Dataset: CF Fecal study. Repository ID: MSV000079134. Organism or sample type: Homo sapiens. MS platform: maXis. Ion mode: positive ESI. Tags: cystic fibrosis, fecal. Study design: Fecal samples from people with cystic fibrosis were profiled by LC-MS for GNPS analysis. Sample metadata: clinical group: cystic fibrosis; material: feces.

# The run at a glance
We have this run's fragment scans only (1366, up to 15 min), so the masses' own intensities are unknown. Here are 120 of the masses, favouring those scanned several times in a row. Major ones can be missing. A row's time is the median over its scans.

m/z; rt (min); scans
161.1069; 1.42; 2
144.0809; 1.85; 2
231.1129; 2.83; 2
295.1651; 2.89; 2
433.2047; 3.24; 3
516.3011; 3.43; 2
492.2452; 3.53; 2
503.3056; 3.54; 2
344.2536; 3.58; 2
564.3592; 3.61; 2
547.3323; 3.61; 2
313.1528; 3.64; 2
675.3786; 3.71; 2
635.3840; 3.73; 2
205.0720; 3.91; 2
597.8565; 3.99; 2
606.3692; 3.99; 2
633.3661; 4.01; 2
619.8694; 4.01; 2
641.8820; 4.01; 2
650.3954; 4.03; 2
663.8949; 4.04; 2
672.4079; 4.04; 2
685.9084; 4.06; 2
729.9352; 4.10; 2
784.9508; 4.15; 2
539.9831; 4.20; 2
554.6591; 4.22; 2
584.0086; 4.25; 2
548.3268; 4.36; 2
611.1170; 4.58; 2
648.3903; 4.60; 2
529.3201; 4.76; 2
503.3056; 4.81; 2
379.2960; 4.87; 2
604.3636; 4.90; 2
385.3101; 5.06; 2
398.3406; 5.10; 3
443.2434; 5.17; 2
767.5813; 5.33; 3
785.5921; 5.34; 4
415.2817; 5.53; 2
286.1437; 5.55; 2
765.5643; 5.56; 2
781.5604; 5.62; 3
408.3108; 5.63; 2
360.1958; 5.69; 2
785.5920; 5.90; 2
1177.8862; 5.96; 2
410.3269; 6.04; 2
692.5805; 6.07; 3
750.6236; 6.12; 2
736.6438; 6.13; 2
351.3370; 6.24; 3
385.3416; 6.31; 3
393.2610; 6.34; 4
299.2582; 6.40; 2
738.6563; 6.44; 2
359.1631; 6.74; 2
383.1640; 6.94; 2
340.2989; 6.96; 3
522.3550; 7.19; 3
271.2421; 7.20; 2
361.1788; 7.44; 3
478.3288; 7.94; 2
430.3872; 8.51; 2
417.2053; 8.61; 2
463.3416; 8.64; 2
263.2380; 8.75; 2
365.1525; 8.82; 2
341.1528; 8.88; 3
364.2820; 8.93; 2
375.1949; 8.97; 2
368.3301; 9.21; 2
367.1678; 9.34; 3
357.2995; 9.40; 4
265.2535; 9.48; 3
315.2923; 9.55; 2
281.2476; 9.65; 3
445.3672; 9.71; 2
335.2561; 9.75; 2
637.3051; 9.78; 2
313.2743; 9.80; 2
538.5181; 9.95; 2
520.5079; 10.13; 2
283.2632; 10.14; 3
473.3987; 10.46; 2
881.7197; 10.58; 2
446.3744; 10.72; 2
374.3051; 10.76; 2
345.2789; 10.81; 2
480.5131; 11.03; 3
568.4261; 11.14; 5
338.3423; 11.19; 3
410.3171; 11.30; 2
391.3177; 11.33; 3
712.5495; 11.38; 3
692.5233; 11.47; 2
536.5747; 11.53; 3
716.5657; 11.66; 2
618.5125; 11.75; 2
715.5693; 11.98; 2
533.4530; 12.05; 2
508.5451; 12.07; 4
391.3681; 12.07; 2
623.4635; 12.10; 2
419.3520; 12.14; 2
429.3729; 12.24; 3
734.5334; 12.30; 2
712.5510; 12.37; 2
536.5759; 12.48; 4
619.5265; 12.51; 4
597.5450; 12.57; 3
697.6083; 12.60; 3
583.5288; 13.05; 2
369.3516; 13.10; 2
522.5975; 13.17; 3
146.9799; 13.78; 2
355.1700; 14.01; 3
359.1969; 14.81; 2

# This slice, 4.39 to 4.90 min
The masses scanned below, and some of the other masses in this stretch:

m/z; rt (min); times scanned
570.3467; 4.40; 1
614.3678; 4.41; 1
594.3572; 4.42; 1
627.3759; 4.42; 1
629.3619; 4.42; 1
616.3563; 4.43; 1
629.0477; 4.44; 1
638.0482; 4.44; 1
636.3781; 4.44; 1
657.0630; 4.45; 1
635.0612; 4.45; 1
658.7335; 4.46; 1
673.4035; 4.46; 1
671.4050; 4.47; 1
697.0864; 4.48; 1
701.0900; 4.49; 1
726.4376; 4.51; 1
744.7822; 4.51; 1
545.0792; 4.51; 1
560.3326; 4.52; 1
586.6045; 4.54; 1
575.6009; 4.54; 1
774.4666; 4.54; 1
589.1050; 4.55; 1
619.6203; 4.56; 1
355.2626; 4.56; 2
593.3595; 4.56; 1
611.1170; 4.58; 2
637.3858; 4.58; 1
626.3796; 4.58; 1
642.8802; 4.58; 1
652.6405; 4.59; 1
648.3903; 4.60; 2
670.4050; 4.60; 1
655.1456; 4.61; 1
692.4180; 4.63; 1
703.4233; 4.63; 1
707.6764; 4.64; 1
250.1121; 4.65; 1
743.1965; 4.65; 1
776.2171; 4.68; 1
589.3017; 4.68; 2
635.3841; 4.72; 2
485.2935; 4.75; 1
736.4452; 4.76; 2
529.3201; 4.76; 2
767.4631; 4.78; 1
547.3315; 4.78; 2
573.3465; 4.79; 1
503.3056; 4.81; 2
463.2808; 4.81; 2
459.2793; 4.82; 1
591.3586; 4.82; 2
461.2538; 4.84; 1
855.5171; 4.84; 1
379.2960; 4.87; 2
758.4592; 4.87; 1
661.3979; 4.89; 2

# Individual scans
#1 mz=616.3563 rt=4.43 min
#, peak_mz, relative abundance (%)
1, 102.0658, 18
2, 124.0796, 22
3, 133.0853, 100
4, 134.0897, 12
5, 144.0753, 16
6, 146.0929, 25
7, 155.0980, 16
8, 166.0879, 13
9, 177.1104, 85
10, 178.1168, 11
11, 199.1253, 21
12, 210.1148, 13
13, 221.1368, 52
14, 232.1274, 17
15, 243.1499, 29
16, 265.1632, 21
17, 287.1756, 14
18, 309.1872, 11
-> By mass alone: 102.0658 C3H8N3O+. No formula scored well. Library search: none.

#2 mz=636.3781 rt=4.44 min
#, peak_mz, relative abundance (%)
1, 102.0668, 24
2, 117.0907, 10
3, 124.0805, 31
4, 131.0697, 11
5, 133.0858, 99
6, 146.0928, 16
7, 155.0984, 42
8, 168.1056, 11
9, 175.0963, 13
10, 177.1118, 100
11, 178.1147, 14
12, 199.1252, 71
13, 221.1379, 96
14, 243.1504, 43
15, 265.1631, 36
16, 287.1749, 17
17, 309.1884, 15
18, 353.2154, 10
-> No formula scored well. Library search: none.

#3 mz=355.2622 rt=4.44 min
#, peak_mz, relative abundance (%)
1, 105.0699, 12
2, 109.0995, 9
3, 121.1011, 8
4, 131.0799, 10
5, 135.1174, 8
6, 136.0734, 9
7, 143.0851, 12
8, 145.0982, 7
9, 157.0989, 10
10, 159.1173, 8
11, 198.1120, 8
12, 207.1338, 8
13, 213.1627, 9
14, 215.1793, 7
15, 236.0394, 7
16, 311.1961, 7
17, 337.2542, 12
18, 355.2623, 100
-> The ion is C24H35O2+.

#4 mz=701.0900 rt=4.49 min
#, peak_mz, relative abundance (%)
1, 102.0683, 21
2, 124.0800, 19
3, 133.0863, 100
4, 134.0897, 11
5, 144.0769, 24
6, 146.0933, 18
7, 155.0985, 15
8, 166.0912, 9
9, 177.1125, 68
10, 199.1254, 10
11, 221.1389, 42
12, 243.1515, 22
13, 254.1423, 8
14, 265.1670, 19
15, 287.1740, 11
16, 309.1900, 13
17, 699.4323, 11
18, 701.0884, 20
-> Ion C21H24F2N6O17P+; neutral C21H23F2N6O17P, RDBE 13; structure open.
Peak formulas, by exact mass:
- 701.0884: C21H24F2N6O17P+ precursor
- 144.0769: C5H10N3O2+
- 133.0863: C6H13O3+

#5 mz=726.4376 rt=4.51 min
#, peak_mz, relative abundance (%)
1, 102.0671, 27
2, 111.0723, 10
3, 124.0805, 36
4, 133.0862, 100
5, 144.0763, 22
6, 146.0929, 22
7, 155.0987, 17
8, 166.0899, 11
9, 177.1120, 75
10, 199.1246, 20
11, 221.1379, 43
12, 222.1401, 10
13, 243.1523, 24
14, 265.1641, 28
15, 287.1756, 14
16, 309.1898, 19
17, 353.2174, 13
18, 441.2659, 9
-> By mass alone: 144.0763 C5H10N3O2+, 133.0862 C6H13O3+. No formula scored well. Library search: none.

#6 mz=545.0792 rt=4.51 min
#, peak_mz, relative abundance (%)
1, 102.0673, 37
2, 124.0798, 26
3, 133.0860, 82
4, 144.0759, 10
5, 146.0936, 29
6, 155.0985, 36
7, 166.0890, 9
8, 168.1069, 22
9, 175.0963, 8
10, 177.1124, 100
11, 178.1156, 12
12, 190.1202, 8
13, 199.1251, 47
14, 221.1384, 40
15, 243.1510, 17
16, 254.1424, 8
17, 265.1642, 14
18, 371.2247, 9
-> By mass alone: 144.0759 C5H10N3O2+, 133.0860 C6H13O3+. No formula scored well. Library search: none.

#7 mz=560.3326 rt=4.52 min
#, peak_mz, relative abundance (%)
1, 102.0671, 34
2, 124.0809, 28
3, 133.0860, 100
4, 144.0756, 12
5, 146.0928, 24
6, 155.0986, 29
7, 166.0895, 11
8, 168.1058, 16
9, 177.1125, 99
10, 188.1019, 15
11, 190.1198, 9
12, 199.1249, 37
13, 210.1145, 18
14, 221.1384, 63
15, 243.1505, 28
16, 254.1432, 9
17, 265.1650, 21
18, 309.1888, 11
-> By mass alone: 144.0756 C5H10N3O2+, 133.0860 C6H13O3+. No formula scored well. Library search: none.

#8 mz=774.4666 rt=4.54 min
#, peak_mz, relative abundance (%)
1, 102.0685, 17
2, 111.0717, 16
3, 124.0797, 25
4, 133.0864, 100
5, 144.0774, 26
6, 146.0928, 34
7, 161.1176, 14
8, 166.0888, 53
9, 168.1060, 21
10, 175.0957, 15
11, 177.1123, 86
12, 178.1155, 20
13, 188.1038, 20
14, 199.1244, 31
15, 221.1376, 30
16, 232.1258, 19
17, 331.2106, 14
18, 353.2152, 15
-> By mass alone: 161.1176 C8H17O3+, 133.0864 C6H13O3+. No formula scored well. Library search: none.

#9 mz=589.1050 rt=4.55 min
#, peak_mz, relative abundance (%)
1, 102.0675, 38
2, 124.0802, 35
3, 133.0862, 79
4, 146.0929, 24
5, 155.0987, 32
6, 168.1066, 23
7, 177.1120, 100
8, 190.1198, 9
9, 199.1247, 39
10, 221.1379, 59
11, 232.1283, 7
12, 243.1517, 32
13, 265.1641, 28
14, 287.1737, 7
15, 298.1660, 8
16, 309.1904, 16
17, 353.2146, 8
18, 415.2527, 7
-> By mass alone: 133.0862 C6H13O3+. No formula scored well. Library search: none.

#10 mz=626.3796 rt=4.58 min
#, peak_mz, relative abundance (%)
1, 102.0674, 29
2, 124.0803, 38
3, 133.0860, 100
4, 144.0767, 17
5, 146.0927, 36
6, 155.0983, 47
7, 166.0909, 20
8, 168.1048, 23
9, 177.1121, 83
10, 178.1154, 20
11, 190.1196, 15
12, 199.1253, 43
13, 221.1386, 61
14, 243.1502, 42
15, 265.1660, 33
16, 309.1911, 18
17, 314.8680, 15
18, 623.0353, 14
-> By mass alone: 133.0860 C6H13O3+. No formula scored well. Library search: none.

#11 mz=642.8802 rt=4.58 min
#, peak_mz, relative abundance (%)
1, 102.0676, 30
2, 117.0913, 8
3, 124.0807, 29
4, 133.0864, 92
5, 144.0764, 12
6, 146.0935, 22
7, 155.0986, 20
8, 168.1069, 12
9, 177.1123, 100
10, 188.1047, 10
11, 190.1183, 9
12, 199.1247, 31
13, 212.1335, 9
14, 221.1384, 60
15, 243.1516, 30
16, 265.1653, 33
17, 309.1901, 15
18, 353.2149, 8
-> By mass alone: 133.0864 C6H13O3+, 117.0913 C6H13O2+. No formula scored well. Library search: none.

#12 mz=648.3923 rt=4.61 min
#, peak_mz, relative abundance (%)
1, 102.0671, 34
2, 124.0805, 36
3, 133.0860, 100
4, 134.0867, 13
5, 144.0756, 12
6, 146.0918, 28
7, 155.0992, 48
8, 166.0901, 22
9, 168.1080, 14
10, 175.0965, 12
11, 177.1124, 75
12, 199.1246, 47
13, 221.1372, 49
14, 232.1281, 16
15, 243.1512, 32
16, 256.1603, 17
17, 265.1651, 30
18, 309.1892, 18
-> By mass alone: 146.0918 C5H12N3O2+. No formula scored well. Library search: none.

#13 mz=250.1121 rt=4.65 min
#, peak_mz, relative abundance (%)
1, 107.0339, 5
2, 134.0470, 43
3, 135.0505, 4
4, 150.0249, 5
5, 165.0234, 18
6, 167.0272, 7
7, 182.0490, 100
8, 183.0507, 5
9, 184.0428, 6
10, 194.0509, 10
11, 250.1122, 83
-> Precursor loses C5H8 to 182.0490. No formula scored well. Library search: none.

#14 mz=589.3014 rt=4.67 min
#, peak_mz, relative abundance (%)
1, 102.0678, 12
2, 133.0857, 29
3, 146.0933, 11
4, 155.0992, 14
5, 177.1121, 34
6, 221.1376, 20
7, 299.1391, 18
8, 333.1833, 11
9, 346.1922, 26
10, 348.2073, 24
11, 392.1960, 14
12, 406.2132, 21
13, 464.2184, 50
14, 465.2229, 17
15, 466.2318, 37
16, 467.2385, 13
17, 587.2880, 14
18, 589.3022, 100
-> Ion C33H41N4O6+, likely [M+H]+ of C33H40N4O6; structure open. Likely class: Tetrapyrroles and derivatives.
Peak formulas, by exact mass:
- 589.3022: C33H41N4O6+ precursor
- 467.2385: C26H33N3O5+•
- 466.2318: C26H32N3O5+ (C7H9NO lost)
- 464.2184: C26H30N3O5+ (C7H11NO lost)
- 406.2132: C24H28N3O3+ (C9H13NO3 lost)
- 392.1960: C23H26N3O3+ (C10H15NO3 lost)
- 348.2073: C22H26N3O+
- 346.1922: C22H24N3O+
- 299.1391: C17H19N2O3+

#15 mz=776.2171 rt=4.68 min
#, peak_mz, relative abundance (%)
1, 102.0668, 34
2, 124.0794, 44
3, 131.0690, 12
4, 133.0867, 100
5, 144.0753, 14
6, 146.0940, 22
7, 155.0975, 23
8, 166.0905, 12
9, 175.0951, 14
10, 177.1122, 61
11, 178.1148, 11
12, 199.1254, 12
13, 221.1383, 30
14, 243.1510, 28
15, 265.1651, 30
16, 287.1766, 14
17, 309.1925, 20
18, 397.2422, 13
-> By mass alone: 133.0867 C6H13O3+. No formula scored well. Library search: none.

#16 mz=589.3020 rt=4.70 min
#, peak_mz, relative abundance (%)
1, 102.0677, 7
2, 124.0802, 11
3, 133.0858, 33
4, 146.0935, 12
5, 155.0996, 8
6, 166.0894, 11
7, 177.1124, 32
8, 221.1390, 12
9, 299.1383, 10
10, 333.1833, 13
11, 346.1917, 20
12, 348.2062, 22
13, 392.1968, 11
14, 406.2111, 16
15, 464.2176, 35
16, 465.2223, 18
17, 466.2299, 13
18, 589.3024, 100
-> Ion C33H41N4O6+, likely [M+H]+ of C33H40N4O6; structure open. Likely class: Tetrapyrroles and derivatives.
Peak formulas, by exact mass:
- 589.3024: C33H41N4O6+ precursor
- 464.2176: C26H30N3O5+ (C7H11NO lost)
- 406.2111: C24H28N3O3+ (C9H13NO3 lost)
- 392.1968: C23H26N3O3+ (C10H15NO3 lost)
- 348.2062: C22H26N3O+
- 346.1917: C22H24N3O+
- 299.1383: C17H19N2O3+

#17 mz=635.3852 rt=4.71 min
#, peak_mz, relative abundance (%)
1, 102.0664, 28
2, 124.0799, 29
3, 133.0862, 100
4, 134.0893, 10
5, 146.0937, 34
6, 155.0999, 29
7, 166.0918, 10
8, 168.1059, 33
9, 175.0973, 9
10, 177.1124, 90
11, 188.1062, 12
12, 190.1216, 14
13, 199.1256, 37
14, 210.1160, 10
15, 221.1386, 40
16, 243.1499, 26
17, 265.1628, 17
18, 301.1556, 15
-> Likely HO-PEG14-OH, OCCOCCOCCOCCOCCOCCOCCOCCOCCOCCOCCOCCOCCOCCO (C28H58O15, [M+H]+). Likely class: Organooxygen compounds.
Peak formulas, by exact mass:
- 265.1628: C12H25O6+
- 221.1386: C10H21O5+
- 177.1124: C8H17O4+
- 175.0973: C8H15O4+
- 133.0862: C6H13O3+
Ranked candidates for C28H58O15 [M+H]+:
- HO-PEG14-OH, OCCOCCOCCOCCOCCOCCOCCOCCOCCOCCOCCOCCOCCOCCO 0.74
- something else 0.26

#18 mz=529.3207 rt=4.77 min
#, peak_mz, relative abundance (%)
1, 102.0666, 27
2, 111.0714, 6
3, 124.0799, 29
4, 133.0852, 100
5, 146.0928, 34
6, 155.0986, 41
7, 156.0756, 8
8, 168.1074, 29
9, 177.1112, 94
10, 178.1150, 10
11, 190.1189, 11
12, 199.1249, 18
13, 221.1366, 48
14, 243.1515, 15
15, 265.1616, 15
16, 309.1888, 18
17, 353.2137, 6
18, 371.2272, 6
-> Best ion formula, uncertain: C24H49O12+. This ion alone may not settle the call.
Peak formulas, by exact mass:
- 371.2272: C16H35O9+ (C8H14O3 lost)
- 309.1888: C14H29O7+
- 177.1112: C8H17O4+
- 133.0852: C6H13O3+

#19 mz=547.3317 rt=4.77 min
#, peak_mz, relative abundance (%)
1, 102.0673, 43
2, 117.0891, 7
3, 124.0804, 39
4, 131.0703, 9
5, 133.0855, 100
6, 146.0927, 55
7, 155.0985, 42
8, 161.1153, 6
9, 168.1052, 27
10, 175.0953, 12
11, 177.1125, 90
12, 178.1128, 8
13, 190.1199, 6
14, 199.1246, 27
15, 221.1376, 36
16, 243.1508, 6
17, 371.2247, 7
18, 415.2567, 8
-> Likely dodecaethylene glycol, OCCOCCOCCOCCOCCOCCOCCOCCOCCOCCOCCOCCO (C24H50O13, [M+H]+).
Peak formulas, by exact mass:
- 221.1376: C10H21O5+
- 177.1125: C8H17O4+
- 175.0953: C8H15O4+
- 133.0855: C6H13O3+
- 131.0703: C6H11O3+
Ranked candidates for C24H50O13 [M+H]+:
- dodecaethylene glycol, OCCOCCOCCOCCOCCOCCOCCOCCOCCOCCOCCOCCO 0.81
- something else 0.19

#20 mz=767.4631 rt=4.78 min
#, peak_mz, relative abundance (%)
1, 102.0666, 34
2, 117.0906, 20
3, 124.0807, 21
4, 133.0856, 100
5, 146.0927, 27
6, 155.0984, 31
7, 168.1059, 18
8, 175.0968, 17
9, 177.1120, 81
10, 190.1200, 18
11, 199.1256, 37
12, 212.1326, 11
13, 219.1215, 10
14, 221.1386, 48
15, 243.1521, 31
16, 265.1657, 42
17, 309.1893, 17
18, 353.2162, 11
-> [M+H]+ of C34H70O18; best candidate, uncertain: HO-PEG17-OH, OCCOCCOCCOCCOCCOCCOCCOCCOCCOCCOCCOCCOCCOCCOCCOCCOCCO. Likely class: Organooxygen compounds.
Peak formulas, by exact mass:
- 353.2162: C16H33O8+
- 309.1893: C14H29O7+
- 265.1657: C12H25O6+
- 221.1386: C10H21O5+
- 219.1215: C10H19O5+
- 177.1120: C8H17O4+
- 175.0968: C8H15O4+
- 133.0856: C6H13O3+
- 117.0906: C6H13O2+
Ranked candidates for C34H70O18 [M+H]+:
- HO-PEG17-OH, OCCOCCOCCOCCOCCOCCOCCOCCOCCOCCOCCOCCOCCOCCOCCOCCOCCO 0.67
- something else 0.33

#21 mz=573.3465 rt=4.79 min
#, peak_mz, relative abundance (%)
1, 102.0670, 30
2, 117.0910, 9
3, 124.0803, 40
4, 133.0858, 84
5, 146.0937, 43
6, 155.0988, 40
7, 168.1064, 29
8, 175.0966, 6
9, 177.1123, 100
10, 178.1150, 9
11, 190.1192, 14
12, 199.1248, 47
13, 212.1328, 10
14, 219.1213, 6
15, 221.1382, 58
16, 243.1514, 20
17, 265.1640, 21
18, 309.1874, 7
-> Best ion formula, uncertain: C26H53O13+. This ion alone may not settle the call.
Peak formulas, by exact mass:
- 265.1640: C12H25O6+
- 221.1382: C10H21O5+
- 219.1213: C10H19O5+
- 177.1123: C8H17O4+
- 175.0966: C8H15O4+
- 133.0858: C6H13O3+
- 117.0910: C6H13O2+

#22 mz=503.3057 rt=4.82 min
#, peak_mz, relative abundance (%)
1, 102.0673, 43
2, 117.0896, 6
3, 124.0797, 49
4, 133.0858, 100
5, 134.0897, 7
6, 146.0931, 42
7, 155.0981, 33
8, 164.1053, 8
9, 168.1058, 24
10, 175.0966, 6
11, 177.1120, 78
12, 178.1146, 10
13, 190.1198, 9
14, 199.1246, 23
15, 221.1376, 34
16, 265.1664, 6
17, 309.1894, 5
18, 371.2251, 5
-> Likely undecaethylene glycol, OCCOCCOCCOCCOCCOCCOCCOCCOCCOCCOCCO (C22H46O12, [M+H]+). Likely class: Organooxygen compounds.
Peak formulas, by exact mass:
- 371.2251: C16H35O9+ (C6H12O3 lost)
- 309.1894: C14H29O7+ (C8H18O5 lost)
- 221.1376: C10H21O5+
- 177.1120: C8H17O4+
- 175.0966: C8H15O4+
- 133.0858: C6H13O3+
Ranked candidates for C22H46O12 [M+H]+:
- undecaethylene glycol, OCCOCCOCCOCCOCCOCCOCCOCCOCCOCCOCCO 0.79
- something else 0.21

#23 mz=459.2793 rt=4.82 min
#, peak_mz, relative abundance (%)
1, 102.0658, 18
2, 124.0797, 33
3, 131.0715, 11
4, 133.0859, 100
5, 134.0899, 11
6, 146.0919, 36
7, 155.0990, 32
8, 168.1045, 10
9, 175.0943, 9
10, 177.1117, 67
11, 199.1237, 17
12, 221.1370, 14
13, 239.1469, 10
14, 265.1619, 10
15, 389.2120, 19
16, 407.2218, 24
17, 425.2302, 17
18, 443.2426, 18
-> The ion is C20H43O11+. Possibly formed in the source. Some main peaks are unassigned, so the spectrum may be mixed.

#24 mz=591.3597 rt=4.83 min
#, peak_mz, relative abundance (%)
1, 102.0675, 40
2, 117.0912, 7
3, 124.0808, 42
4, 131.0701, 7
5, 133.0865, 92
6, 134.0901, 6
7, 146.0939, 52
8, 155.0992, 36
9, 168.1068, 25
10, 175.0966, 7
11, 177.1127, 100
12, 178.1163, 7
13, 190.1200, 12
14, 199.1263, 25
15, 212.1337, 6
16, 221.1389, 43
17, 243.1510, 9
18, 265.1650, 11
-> [M+H]+ of C26H54O14; best candidate, uncertain: HO-PEG13-OH, OCCOCCOCCOCCOCCOCCOCCOCCOCCOCCOCCOCCOCCO. Likely class: Organooxygen compounds.
Peak formulas, by exact mass:
- 265.1650: C12H25O6+
- 221.1389: C10H21O5+
- 177.1127: C8H17O4+
- 175.0966: C8H15O4+
- 133.0865: C6H13O3+
- 131.0701: C6H11O3+
- 117.0912: C6H13O2+
Ranked candidates for C26H54O14 [M+H]+:
- HO-PEG13-OH, OCCOCCOCCOCCOCCOCCOCCOCCOCCOCCOCCOCCOCCO 0.59
- something else 0.41

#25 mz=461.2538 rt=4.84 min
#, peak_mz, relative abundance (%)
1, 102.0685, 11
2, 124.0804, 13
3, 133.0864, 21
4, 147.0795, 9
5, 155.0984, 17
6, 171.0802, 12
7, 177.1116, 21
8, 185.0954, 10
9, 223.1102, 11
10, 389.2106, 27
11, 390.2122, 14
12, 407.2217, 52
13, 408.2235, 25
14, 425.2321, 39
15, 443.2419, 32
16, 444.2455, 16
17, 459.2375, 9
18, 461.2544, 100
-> Best ion formula, uncertain: C26H37O7+.
Peak formulas, by exact mass:
- 461.2544: C26H37O7+ precursor
- 443.2419: C26H35O6+ (H2O lost)
- 425.2321: C26H33O5+ (2 H2O lost)
- 407.2217: C26H31O4+ (3 H2O lost)
- 389.2106: C26H29O3+
- 223.1102: C16H15O+
- 185.0954: C13H13O+
- 171.0802: C12H11O+
- 147.0795: C10H11O+

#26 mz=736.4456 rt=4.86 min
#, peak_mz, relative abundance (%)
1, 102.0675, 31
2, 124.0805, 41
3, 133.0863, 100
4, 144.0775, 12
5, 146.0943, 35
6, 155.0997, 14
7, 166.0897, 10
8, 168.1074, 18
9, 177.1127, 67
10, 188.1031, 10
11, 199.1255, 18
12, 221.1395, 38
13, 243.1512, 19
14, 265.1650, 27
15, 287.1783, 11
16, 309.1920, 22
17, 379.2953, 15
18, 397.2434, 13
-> By mass alone: 133.0863 C6H13O3+. No formula scored well. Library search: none.

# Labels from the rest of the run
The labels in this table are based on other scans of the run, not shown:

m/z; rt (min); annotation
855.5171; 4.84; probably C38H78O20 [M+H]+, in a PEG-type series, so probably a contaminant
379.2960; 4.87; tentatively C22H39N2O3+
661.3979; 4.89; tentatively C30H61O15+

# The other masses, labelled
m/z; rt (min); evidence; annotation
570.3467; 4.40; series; likely a PEG-type polymer or detergent, one of a series 44.026 Da apart in neutral mass
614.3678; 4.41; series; likely a PEG-type polymer or detergent, one of a series 44.026 Da apart in neutral mass
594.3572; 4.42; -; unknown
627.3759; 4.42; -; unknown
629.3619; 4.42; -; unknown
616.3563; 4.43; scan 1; unknown
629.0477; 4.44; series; likely a PEG-type polymer or detergent, one of a series 44.026 Da apart in neutral mass
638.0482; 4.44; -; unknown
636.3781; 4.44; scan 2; unknown
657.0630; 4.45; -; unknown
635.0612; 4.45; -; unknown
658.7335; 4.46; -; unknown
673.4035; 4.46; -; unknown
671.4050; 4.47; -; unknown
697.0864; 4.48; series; likely a PEG-type polymer or detergent, one of a series 44.026 Da apart in neutral mass
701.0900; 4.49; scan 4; C21H24F2N6O17P+
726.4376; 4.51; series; likely a PEG-type polymer or detergent, one of a series 44.026 Da apart in neutral mass
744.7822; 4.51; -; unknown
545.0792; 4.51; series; likely a PEG-type polymer or detergent, one of a series 44.026 Da apart in neutral mass
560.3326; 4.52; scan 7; unknown
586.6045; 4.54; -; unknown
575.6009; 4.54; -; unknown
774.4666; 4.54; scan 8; unknown
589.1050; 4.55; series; likely a PEG-type polymer or detergent, one of a series 44.026 Da apart in neutral mass
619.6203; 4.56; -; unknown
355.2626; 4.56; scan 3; probably C24H35O2+
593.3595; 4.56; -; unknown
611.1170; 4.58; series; likely a PEG-type polymer or detergent, one of a series 44.026 Da apart in neutral mass
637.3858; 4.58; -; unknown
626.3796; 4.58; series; likely a PEG-type polymer or detergent, one of a series 44.026 Da apart in neutral mass
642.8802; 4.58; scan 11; unknown
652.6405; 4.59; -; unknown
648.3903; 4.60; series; likely a PEG-type polymer or detergent, one of a series 44.026 Da apart in neutral mass
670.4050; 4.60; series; likely a PEG-type polymer or detergent, one of a series 44.026 Da apart in neutral mass
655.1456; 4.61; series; likely a PEG-type polymer or detergent, one of a series 44.026 Da apart in neutral mass
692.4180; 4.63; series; likely a PEG-type polymer or detergent, one of a series 44.026 Da apart in neutral mass
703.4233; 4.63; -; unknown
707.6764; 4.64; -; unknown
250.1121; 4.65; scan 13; unknown
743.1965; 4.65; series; likely a PEG-type polymer or detergent, one of a series 44.026 Da apart in neutral mass
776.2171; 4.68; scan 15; unknown
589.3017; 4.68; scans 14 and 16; probably C33H40N4O6 [M+H]+
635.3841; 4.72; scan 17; likely HO-PEG14-OH, C28H58O15 [M+H]+, usually a lab contaminant
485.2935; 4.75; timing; probably [M+H-H2O]+ of the molecule that gives 503.3056 (likely undecaethylene glycol), usually a lab contaminant
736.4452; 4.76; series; likely a PEG-type polymer or detergent, one of a series 44.026 Da apart in neutral mass
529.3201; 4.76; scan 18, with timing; probably [M+H-H2O]+ of the molecule that gives 547.3315 (likely dodecaethylene glycol), usually a lab contaminant
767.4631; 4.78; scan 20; tentatively HO-PEG17-OH, C34H70O18 [M+H]+, usually a lab contaminant
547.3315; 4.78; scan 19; likely dodecaethylene glycol, C24H50O13 [M+H]+, usually a lab contaminant
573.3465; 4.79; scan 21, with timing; probably [M+H-H2O]+ of the molecule that gives 591.3586 (tentatively HO-PEG13-OH), usually a lab contaminant
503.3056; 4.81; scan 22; likely undecaethylene glycol, C22H46O12 [M+H]+, usually a lab contaminant
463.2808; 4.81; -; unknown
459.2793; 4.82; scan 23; probably C20H43O11+ (the spectrum may be mixed), in a PEG-type series, so probably a contaminant
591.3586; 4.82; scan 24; tentatively HO-PEG13-OH, C26H54O14 [M+H]+, usually a lab contaminant
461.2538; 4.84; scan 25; tentatively C26H37O7+
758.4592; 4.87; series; likely a PEG-type polymer or detergent, one of a series 44.026 Da apart in neutral mass

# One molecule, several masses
- At 4.78 min, 2 masses probably come from one molecule, likely dodecaethylene glycol (C24H50O13), usually a lab contaminant: 547.3315 [M+H]+ and 529.3201 [M+H-H2O]+.
- At 4.81 min, 2 masses probably come from one molecule, likely undecaethylene glycol (C22H46O12), usually a lab contaminant: 503.3056 [M+H]+ and 485.2935 [M+H-H2O]+.
- At 4.82 min, 2 masses probably come from one molecule, tentatively HO-PEG13-OH (C26H54O14), usually a lab contaminant: 591.3586 [M+H]+ and 573.3465 [M+H-H2O]+.